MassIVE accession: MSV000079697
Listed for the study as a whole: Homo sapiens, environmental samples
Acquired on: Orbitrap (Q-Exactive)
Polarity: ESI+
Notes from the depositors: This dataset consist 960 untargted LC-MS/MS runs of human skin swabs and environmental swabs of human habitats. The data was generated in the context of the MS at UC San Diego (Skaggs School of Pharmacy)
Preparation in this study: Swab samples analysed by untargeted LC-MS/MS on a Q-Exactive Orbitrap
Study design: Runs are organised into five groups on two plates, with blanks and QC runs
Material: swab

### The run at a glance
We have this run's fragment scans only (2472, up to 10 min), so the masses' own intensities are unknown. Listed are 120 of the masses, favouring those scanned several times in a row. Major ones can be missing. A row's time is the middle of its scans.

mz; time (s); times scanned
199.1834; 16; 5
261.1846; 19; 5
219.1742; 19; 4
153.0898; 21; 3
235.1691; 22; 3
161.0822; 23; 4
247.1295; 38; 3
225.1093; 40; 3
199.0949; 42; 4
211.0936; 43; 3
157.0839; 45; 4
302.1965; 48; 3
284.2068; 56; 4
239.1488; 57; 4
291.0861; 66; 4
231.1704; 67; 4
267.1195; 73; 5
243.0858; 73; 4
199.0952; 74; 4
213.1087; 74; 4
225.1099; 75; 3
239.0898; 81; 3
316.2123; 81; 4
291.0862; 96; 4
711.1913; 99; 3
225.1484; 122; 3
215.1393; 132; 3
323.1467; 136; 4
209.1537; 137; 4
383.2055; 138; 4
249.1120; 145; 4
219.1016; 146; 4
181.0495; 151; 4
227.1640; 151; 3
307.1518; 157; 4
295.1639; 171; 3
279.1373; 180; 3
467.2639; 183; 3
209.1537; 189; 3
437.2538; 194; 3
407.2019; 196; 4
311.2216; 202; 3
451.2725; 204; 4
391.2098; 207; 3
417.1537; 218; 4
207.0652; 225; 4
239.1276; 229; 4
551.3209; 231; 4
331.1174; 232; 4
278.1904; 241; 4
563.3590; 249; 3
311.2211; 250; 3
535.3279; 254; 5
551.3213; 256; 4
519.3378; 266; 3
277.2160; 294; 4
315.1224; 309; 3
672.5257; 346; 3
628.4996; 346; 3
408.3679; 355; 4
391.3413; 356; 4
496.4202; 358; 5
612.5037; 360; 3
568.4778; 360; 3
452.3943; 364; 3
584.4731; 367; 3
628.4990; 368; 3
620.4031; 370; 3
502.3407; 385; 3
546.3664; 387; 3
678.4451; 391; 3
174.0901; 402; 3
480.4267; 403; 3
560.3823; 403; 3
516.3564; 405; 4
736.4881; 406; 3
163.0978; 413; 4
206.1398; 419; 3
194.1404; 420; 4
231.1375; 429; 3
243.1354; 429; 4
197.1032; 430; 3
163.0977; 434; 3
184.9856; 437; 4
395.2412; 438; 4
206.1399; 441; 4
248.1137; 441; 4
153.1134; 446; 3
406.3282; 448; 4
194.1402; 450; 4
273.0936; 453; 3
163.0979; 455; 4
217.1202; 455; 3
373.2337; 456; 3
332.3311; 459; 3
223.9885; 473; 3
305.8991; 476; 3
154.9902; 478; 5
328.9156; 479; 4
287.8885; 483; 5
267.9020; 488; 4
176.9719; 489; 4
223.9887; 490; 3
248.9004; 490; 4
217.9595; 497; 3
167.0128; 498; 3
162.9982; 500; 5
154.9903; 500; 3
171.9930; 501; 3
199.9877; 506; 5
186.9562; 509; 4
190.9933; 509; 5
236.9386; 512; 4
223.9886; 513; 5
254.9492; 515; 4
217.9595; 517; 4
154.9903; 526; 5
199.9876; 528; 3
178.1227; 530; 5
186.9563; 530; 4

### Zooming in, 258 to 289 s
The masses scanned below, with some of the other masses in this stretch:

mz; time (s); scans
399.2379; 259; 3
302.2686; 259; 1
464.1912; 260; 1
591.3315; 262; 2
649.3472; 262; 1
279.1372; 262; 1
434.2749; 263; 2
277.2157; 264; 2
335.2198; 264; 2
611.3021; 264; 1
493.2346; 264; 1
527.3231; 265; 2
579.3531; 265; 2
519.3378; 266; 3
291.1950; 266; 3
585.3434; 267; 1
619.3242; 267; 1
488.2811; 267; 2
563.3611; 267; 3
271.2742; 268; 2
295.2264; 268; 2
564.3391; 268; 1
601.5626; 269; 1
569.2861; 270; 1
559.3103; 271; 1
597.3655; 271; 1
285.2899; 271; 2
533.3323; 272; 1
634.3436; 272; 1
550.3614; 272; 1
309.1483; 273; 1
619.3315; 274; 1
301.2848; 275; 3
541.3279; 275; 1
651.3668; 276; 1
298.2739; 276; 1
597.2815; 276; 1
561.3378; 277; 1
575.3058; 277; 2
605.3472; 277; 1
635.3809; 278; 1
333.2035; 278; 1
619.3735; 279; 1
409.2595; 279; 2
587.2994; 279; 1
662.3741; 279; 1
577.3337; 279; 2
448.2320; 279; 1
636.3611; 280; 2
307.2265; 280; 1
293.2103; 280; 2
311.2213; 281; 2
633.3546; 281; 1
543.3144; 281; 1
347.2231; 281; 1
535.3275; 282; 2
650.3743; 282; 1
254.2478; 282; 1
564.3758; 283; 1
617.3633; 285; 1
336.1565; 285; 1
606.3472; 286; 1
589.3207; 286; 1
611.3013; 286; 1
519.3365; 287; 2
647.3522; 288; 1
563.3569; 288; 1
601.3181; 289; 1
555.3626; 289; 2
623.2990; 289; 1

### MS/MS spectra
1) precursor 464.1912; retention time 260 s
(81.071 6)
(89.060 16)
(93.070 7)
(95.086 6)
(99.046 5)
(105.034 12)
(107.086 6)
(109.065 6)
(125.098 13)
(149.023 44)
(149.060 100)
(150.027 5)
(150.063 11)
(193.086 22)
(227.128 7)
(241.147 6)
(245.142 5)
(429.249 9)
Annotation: C23H30NO9+; most likely C23H26O9 as [M+NH4]+. No structure assigned. Estimated probability 0.77.
Peaks:
- 81.071 = C6H9+
- 89.060 = C4H9O2+
- 93.070 = C7H9+
- 95.086 = C7H11+
- 105.034 = C7H5O+
- 107.086 = C8H11+
- 109.065 = C7H9O+
- 149.023 = C8H5O3+
- 149.060 = C9H9O2+
- 193.086 = C11H13O3+
- 227.128 = C12H19O4+

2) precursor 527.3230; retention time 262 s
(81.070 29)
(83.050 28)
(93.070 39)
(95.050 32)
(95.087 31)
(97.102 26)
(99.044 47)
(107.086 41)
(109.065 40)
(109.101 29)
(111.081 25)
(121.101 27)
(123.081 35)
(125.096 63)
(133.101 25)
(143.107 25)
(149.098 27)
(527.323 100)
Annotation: Tentative composition C28H47O9+. This ion alone may not settle the call. Estimated probability 0.51.
Peaks:
- 81.070 = C6H9+
- 83.050 = C5H7O+
- 93.070 = C7H9+
- 95.050 = C6H7O+
- 97.102 = C7H13+
- 99.044 = C5H7O2+
- 107.086 = C8H11+
- 109.065 = C7H9O+
- 109.101 = C8H13+
- 111.081 = C7H11O+
- 121.101 = C9H13+
- 133.101 = C10H13+
- 143.107 = C8H15O2+
- 527.323 = C28H47O9+ (precursor)

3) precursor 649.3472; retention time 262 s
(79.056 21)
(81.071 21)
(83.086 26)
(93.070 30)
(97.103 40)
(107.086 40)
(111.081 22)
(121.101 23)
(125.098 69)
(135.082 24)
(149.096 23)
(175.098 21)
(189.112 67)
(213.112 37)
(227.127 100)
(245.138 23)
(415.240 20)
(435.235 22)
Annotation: Fragments with one fitting formula: 121.101 C9H13+, 111.081 C7H11O+, 107.086 C8H11+, 93.070 C7H9+, 83.086 C6H11+. No confident formula. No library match.

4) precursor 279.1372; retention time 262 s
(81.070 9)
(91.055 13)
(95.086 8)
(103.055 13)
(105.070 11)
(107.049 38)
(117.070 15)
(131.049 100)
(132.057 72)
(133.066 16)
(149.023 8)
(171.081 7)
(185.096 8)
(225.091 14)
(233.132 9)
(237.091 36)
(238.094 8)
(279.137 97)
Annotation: Tentative composition C19H19O2+. Estimated probability 0.68.
Peaks:
- 81.070 = C6H9+
- 91.055 = C7H7+
- 95.086 = C7H11+
- 103.055 = C8H7+
- 105.070 = C8H9+
- 107.049 = C7H7O+
- 117.070 = C9H9+
- 131.049 = C9H7O+
- 132.057 = C9H8O+•
- 133.066 = C9H9O+
- 171.081 = C12H11O+
- 185.096 = C13H13O+
- 225.091 = C15H13O2+
- 233.132 = C18H17+
- 237.091 = C16H13O2+
- 279.137 = C19H19O2+ (precursor)

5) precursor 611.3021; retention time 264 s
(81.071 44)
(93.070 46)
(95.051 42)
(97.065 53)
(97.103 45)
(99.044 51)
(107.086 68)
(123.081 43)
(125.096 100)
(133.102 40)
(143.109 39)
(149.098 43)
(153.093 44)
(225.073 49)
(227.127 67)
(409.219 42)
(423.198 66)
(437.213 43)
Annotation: Tentative composition C29H48NaO12+.
Peaks:
- 81.071 = C6H9+
- 93.070 = C7H9+
- 97.065 = C6H9O+
- 99.044 = C5H7O2+
- 107.086 = C8H11+
- 133.102 = C10H13+
- 225.073 = C9H14NaO5+
- 227.127 = C12H19O4+
- 409.219 = C20H34NaO7+
- 423.198 = C20H32NaO8+
- 437.213 = C21H34NaO8+

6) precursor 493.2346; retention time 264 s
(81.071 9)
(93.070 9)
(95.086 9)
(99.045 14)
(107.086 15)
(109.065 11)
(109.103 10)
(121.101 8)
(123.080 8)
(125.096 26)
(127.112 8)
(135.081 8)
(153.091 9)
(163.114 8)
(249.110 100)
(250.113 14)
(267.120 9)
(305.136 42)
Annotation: Fragments with one fitting formula: 121.101 C9H13+, 109.065 C7H9O+, 107.086 C8H11+, 99.045 C5H7O2+, 95.086 C7H11+, 93.070 C7H9+, 81.071 C6H9+. No confident formula. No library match.

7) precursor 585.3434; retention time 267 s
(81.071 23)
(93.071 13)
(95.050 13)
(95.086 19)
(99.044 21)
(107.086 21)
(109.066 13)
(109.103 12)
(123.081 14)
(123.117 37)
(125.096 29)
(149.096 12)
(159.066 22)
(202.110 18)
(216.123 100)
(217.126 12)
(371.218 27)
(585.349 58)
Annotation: Fragments with one fitting formula: 123.117 C9H15+, 107.086 C8H11+, 99.044 C5H7O2+, 95.086 C7H11+, 95.050 C6H7O+, 81.071 C6H9+. No confident formula. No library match.

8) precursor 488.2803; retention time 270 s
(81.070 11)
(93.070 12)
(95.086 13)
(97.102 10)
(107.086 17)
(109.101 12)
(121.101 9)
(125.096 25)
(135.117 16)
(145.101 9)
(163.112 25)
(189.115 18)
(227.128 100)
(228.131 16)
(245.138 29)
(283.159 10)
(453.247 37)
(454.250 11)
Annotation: Fragments with one fitting formula: 145.101 C11H13+, 135.117 C10H15+, 121.101 C9H13+, 109.101 C8H13+, 107.086 C8H11+, 97.102 C7H13+, 95.086 C7H11+, 93.070 C7H9+, 81.070 C6H9+. No confident formula. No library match.

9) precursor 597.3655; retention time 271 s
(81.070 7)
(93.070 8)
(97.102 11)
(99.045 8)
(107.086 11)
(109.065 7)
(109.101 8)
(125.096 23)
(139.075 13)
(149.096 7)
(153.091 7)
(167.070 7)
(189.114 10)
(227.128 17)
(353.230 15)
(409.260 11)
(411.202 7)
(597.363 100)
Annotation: Fragments with one fitting formula: 109.101 C8H13+, 109.065 C7H9O+, 107.086 C8H11+, 99.045 C5H7O2+, 97.102 C7H13+, 93.070 C7H9+, 81.070 C6H9+. Candidate ion formulas, none certain: C33H49N4O6+ 0.10. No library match.

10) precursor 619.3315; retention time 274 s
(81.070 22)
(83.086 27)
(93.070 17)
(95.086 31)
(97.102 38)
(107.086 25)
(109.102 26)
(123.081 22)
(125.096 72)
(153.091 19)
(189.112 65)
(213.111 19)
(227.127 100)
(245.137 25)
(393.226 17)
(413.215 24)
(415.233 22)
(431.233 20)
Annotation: Tentative composition C30H51O13+.
Peaks:
- 81.070 = C6H9+
- 83.086 = C6H11+
- 93.070 = C7H9+
- 95.086 = C7H11+
- 97.102 = C7H13+
- 107.086 = C8H11+
- 109.102 = C8H13+
- 153.091 = C9H13O2+
- 189.112 = C9H17O4+
- 213.111 = C11H17O4+
- 227.127 = C12H19O4+
- 393.226 = C22H33O6+
- 415.233 = C21H35O8+

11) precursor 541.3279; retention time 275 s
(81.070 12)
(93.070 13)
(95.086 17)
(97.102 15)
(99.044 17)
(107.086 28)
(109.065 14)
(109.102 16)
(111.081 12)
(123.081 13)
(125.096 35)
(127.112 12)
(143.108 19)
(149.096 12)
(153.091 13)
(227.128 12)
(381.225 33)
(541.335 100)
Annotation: Fragments with one fitting formula: 111.081 C7H11O+, 109.102 C8H13+, 109.065 C7H9O+, 107.086 C8H11+, 99.044 C5H7O2+, 97.102 C7H13+, 95.086 C7H11+, 93.070 C7H9+, 81.070 C6H9+. No confident formula. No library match.

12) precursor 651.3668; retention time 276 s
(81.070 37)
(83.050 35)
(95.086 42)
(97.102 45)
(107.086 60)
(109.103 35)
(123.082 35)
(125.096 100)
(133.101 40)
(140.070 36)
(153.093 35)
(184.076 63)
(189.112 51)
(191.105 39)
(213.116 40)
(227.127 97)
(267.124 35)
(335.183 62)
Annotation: Fragments with one fitting formula: 133.101 C10H13+, 107.086 C8H11+, 97.102 C7H13+, 95.086 C7H11+, 81.070 C6H9+. No confident formula. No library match.

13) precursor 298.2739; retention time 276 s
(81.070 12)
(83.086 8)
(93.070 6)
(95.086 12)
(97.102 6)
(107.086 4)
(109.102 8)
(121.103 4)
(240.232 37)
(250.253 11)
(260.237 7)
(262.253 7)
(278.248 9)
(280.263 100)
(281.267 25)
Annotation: Composition C18H36NO2+; not identified further. A better scan would help confirm this. Estimated probability 0.97.
Peaks:
- 81.070 = C6H9+
- 83.086 = C6H11+
- 93.070 = C7H9+
- 95.086 = C7H11+
- 97.102 = C7H13+
- 107.086 = C8H11+
- 109.102 = C8H13+
- 240.232 = C15H30NO+
- 250.253 = C17H32N+
- 262.253 = C18H32N+
- 280.263 = C18H34NO+

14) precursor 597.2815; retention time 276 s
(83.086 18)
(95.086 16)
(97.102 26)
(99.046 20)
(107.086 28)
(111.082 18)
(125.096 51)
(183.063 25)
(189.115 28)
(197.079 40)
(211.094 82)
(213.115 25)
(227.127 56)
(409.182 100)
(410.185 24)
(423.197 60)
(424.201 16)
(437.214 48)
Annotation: Fragments with one fitting formula: 107.086 C8H11+, 97.102 C7H13+, 95.086 C7H11+, 83.086 C6H11+. No confident formula. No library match.

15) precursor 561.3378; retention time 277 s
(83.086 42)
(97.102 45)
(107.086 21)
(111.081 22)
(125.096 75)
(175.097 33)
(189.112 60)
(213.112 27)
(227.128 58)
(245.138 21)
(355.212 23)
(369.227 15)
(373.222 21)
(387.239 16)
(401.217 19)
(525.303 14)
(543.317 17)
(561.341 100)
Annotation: Tentative composition C30H50NaO8+. A better scan would help confirm this. Estimated probability 0.60.
Peaks:
- 83.086 = C6H11+
- 97.102 = C7H13+
- 107.086 = C8H11+
- 111.081 = C7H11O+
- 175.097 = C8H15O4+
- 189.112 = C9H17O4+
- 213.112 = C11H17O4+
- 227.128 = C12H19O4+
- 245.138 = C12H21O5+
- 355.212 = C19H31O6+
- 387.239 = C20H35O7+
- 561.341 = C30H50NaO8+ (precursor)

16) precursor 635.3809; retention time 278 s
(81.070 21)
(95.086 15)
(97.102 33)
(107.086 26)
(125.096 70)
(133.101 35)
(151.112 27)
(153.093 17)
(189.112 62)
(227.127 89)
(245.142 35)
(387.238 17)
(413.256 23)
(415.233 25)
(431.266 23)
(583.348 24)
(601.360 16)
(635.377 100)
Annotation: Fragments with one fitting formula: 133.101 C10H13+, 107.086 C8H11+, 97.102 C7H13+, 95.086 C7H11+, 81.070 C6H9+. No confident formula. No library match.

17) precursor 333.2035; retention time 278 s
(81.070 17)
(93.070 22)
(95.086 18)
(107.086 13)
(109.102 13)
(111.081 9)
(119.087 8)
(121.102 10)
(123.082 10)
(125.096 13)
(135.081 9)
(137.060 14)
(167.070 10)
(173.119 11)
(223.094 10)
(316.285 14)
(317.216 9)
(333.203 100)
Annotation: Composition C18H30NaO4+; not identified further. This ion alone may not settle the call.

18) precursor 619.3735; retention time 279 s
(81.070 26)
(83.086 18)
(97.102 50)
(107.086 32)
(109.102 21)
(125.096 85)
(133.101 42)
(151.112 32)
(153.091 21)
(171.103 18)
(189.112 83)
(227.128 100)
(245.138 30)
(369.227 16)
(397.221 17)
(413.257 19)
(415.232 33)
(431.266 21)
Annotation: Fragments with one fitting formula: 171.103 C9H15O3+, 133.101 C10H13+, 109.102 C8H13+, 107.086 C8H11+, 97.102 C7H13+, 83.086 C6H11+, 81.070 C6H9+. No confident formula. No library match.

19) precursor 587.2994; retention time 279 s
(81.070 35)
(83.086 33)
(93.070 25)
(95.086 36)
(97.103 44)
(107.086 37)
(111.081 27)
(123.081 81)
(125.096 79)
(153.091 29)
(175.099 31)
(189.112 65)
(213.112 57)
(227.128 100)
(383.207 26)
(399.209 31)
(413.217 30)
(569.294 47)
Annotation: Fragments with one fitting formula: 111.081 C7H11O+, 107.086 C8H11+, 95.086 C7H11+, 93.070 C7H9+, 83.086 C6H11+, 81.070 C6H9+. No confident formula. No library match.

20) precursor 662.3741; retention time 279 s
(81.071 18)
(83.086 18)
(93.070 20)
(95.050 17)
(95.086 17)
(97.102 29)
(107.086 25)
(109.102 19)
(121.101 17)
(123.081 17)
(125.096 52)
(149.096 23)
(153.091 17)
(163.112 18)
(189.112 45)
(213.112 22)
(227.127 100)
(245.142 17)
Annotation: Tentative composition C32H56NO13+. A better scan would help confirm this. Estimated probability 0.68.
Peaks:
- 83.086 = C6H11+
- 93.070 = C7H9+
- 95.050 = C6H7O+
- 95.086 = C7H11+
- 97.102 = C7H13+
- 107.086 = C8H11+
- 109.102 = C8H13+
- 121.101 = C9H13+
- 149.096 = C10H13O+
- 153.091 = C9H13O2+
- 163.112 = C11H15O+
- 189.112 = C9H17O4+
- 213.112 = C11H17O4+
- 227.127 = C12H19O4+
- 245.142 = C15H19NO2+•

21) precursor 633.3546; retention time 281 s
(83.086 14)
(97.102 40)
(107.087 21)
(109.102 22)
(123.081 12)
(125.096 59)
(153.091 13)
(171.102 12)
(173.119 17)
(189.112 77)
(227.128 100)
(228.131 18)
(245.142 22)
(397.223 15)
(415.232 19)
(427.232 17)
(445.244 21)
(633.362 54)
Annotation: Fragments with one fitting formula: 109.102 C8H13+, 97.102 C7H13+, 83.086 C6H11+. No confident formula. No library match.

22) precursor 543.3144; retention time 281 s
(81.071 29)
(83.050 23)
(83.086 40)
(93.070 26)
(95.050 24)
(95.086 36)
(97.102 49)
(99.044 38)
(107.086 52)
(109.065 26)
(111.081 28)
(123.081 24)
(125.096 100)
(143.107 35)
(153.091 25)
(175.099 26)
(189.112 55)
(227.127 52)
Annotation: Tentative composition C28H47O10+. Estimated probability 0.88.
Peaks:
- 81.071 = C6H9+
- 83.050 = C5H7O+
- 83.086 = C6H11+
- 93.070 = C7H9+
- 95.050 = C6H7O+
- 95.086 = C7H11+
- 97.102 = C7H13+
- 99.044 = C5H7O2+
- 107.086 = C8H11+
- 109.065 = C7H9O+
- 111.081 = C7H11O+
- 143.107 = C8H15O2+
- 153.091 = C9H13O2+
- 189.112 = C9H17O4+
- 227.127 = C12H19O4+

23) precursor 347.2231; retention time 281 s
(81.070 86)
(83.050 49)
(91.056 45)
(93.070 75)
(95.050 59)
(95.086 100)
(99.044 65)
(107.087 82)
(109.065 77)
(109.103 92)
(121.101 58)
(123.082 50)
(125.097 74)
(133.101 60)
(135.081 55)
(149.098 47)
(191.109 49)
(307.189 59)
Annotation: Fragments with one fitting formula: 133.101 C10H13+, 121.101 C9H13+, 109.065 C7H9O+, 99.044 C5H7O2+, 95.086 C7H11+, 95.050 C6H7O+, 93.070 C7H9+, 81.070 C6H9+. No confident formula. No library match.

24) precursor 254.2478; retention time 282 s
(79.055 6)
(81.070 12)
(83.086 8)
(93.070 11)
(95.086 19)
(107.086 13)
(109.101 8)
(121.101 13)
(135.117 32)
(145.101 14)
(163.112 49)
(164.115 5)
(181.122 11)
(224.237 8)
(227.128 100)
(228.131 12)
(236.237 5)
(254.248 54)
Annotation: Composition C16H32NO+; not identified further. This ion alone may not settle the call. Much of the strong signal is not assigned to this ion.

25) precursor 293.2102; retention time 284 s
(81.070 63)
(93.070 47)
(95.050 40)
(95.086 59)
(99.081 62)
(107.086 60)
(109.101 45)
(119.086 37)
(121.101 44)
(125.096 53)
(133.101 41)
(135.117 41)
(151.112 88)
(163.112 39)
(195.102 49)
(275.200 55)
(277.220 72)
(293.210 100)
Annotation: C18H29O3+; most likely C18H28O3 as [M+H]+. No structure assigned. Estimated probability 0.87.
Peaks:
- 81.070 = C6H9+
- 93.070 = C7H9+
- 95.050 = C6H7O+
- 95.086 = C7H11+
- 99.081 = C6H11O+
- 107.086 = C8H11+
- 109.101 = C8H13+
- 119.086 = C9H11+
- 121.101 = C9H13+
- 133.101 = C10H13+
- 135.117 = C10H15+
- 151.112 = C10H15O+
- 163.112 = C11H15O+
- 195.102 = C11H15O3+
- 275.200 = C18H27O2+
- 293.210 = C18H29O3+ (precursor)

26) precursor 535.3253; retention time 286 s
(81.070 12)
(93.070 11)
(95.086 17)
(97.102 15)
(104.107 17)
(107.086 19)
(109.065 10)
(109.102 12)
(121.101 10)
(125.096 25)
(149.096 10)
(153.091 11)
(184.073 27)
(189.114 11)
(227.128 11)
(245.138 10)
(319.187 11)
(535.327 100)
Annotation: Fragments with one fitting formula: 121.101 C9H13+, 109.102 C8H13+, 107.086 C8H11+, 104.107 C5H14NO+, 97.102 C7H13+, 95.086 C7H11+, 93.070 C7H9+, 81.070 C6H9+. No confident formula. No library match.

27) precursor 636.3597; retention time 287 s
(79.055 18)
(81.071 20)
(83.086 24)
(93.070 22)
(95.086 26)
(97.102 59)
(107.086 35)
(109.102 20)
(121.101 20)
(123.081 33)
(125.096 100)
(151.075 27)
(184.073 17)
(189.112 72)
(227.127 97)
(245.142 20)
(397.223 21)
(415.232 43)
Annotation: Tentative composition C30H54NO13+.
Peaks:
- 79.055 = C6H7+
- 81.071 = C6H9+
- 83.086 = C6H11+
- 93.070 = C7H9+
- 95.086 = C7H11+
- 97.102 = C7H13+
- 107.086 = C8H11+
- 109.102 = C8H13+
- 121.101 = C9H13+
- 151.075 = C9H11O2+
- 189.112 = C9H17O4+
- 227.127 = C12H19O4+
- 245.142 = C15H19NO2+•
- 397.223 = C21H33O7+
- 415.232 = C21H35O8+

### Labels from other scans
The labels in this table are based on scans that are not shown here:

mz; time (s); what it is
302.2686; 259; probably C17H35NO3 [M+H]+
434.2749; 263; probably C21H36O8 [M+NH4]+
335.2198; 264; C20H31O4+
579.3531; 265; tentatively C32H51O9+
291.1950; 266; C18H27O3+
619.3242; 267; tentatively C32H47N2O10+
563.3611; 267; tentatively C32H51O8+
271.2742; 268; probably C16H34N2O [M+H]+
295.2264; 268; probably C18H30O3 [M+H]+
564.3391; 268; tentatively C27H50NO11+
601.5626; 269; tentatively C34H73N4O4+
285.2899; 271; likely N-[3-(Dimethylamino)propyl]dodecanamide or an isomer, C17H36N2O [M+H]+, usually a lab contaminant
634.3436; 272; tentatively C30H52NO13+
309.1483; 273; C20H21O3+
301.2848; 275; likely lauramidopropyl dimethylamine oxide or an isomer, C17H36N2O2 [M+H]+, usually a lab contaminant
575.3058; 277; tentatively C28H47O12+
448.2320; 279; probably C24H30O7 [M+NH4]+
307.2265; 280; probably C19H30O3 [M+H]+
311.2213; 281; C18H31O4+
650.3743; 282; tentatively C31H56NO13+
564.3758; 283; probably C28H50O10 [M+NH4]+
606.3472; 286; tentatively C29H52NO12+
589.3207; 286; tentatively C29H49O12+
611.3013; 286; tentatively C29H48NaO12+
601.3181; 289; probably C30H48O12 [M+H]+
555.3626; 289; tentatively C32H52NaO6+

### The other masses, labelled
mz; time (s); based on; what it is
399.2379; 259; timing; probably [M+H-H2O]+ of the molecule that gives 434.2749 (C21H36O8)
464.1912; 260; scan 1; probably C23H26O9 [M+NH4]+
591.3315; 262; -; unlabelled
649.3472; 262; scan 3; unlabelled
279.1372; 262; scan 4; tentatively C19H19O2+
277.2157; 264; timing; probably [M+H-H2O]+ of the molecule that gives 295.2264 (C18H30O3)
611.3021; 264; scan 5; tentatively C29H48NaO12+
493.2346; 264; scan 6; unlabelled
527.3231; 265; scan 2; tentatively C28H47O9+
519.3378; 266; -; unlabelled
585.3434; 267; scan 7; unlabelled
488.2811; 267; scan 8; unlabelled
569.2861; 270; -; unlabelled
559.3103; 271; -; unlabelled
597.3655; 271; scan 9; unlabelled
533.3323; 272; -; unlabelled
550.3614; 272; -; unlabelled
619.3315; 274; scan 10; tentatively C30H51O13+
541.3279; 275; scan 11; unlabelled
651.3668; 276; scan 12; unlabelled
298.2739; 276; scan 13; probably C18H36NO2+
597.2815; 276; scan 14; unlabelled
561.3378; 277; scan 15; tentatively C30H50NaO8+
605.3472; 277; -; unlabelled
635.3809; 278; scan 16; unlabelled
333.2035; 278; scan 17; probably C18H30NaO4+
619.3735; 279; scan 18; unlabelled
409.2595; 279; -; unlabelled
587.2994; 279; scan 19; unlabelled
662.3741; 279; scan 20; tentatively C32H56NO13+
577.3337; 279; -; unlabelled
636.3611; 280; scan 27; tentatively C30H54NO13+
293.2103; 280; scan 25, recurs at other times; probably C18H28O3 [M+H]+ (perhaps background, or a peak's tail)
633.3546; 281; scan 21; unlabelled
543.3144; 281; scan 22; tentatively C28H47O10+
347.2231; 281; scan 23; unlabelled
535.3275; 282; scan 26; unlabelled
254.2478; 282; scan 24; probably C16H32NO+ (the spectrum may be mixed)
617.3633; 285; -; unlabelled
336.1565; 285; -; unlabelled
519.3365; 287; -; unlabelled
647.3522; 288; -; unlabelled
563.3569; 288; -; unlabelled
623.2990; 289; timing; probably [M+Na]+ of the molecule that gives 601.3181 (C30H48O12)

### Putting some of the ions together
- At 263 s, 2 masses probably come from one molecule, C21H36O8: 434.2749 [M+NH4]+ and 399.2379 [M+H-H2O]+.
- At 268 s, 2 masses probably come from one molecule, C18H30O3: 295.2264 [M+H]+ and 277.2157 [M+H-H2O]+.
- At 289 s, 2 masses probably come from one molecule, C30H48O12: 601.3181 [M+H]+ and 623.2990 [M+Na]+.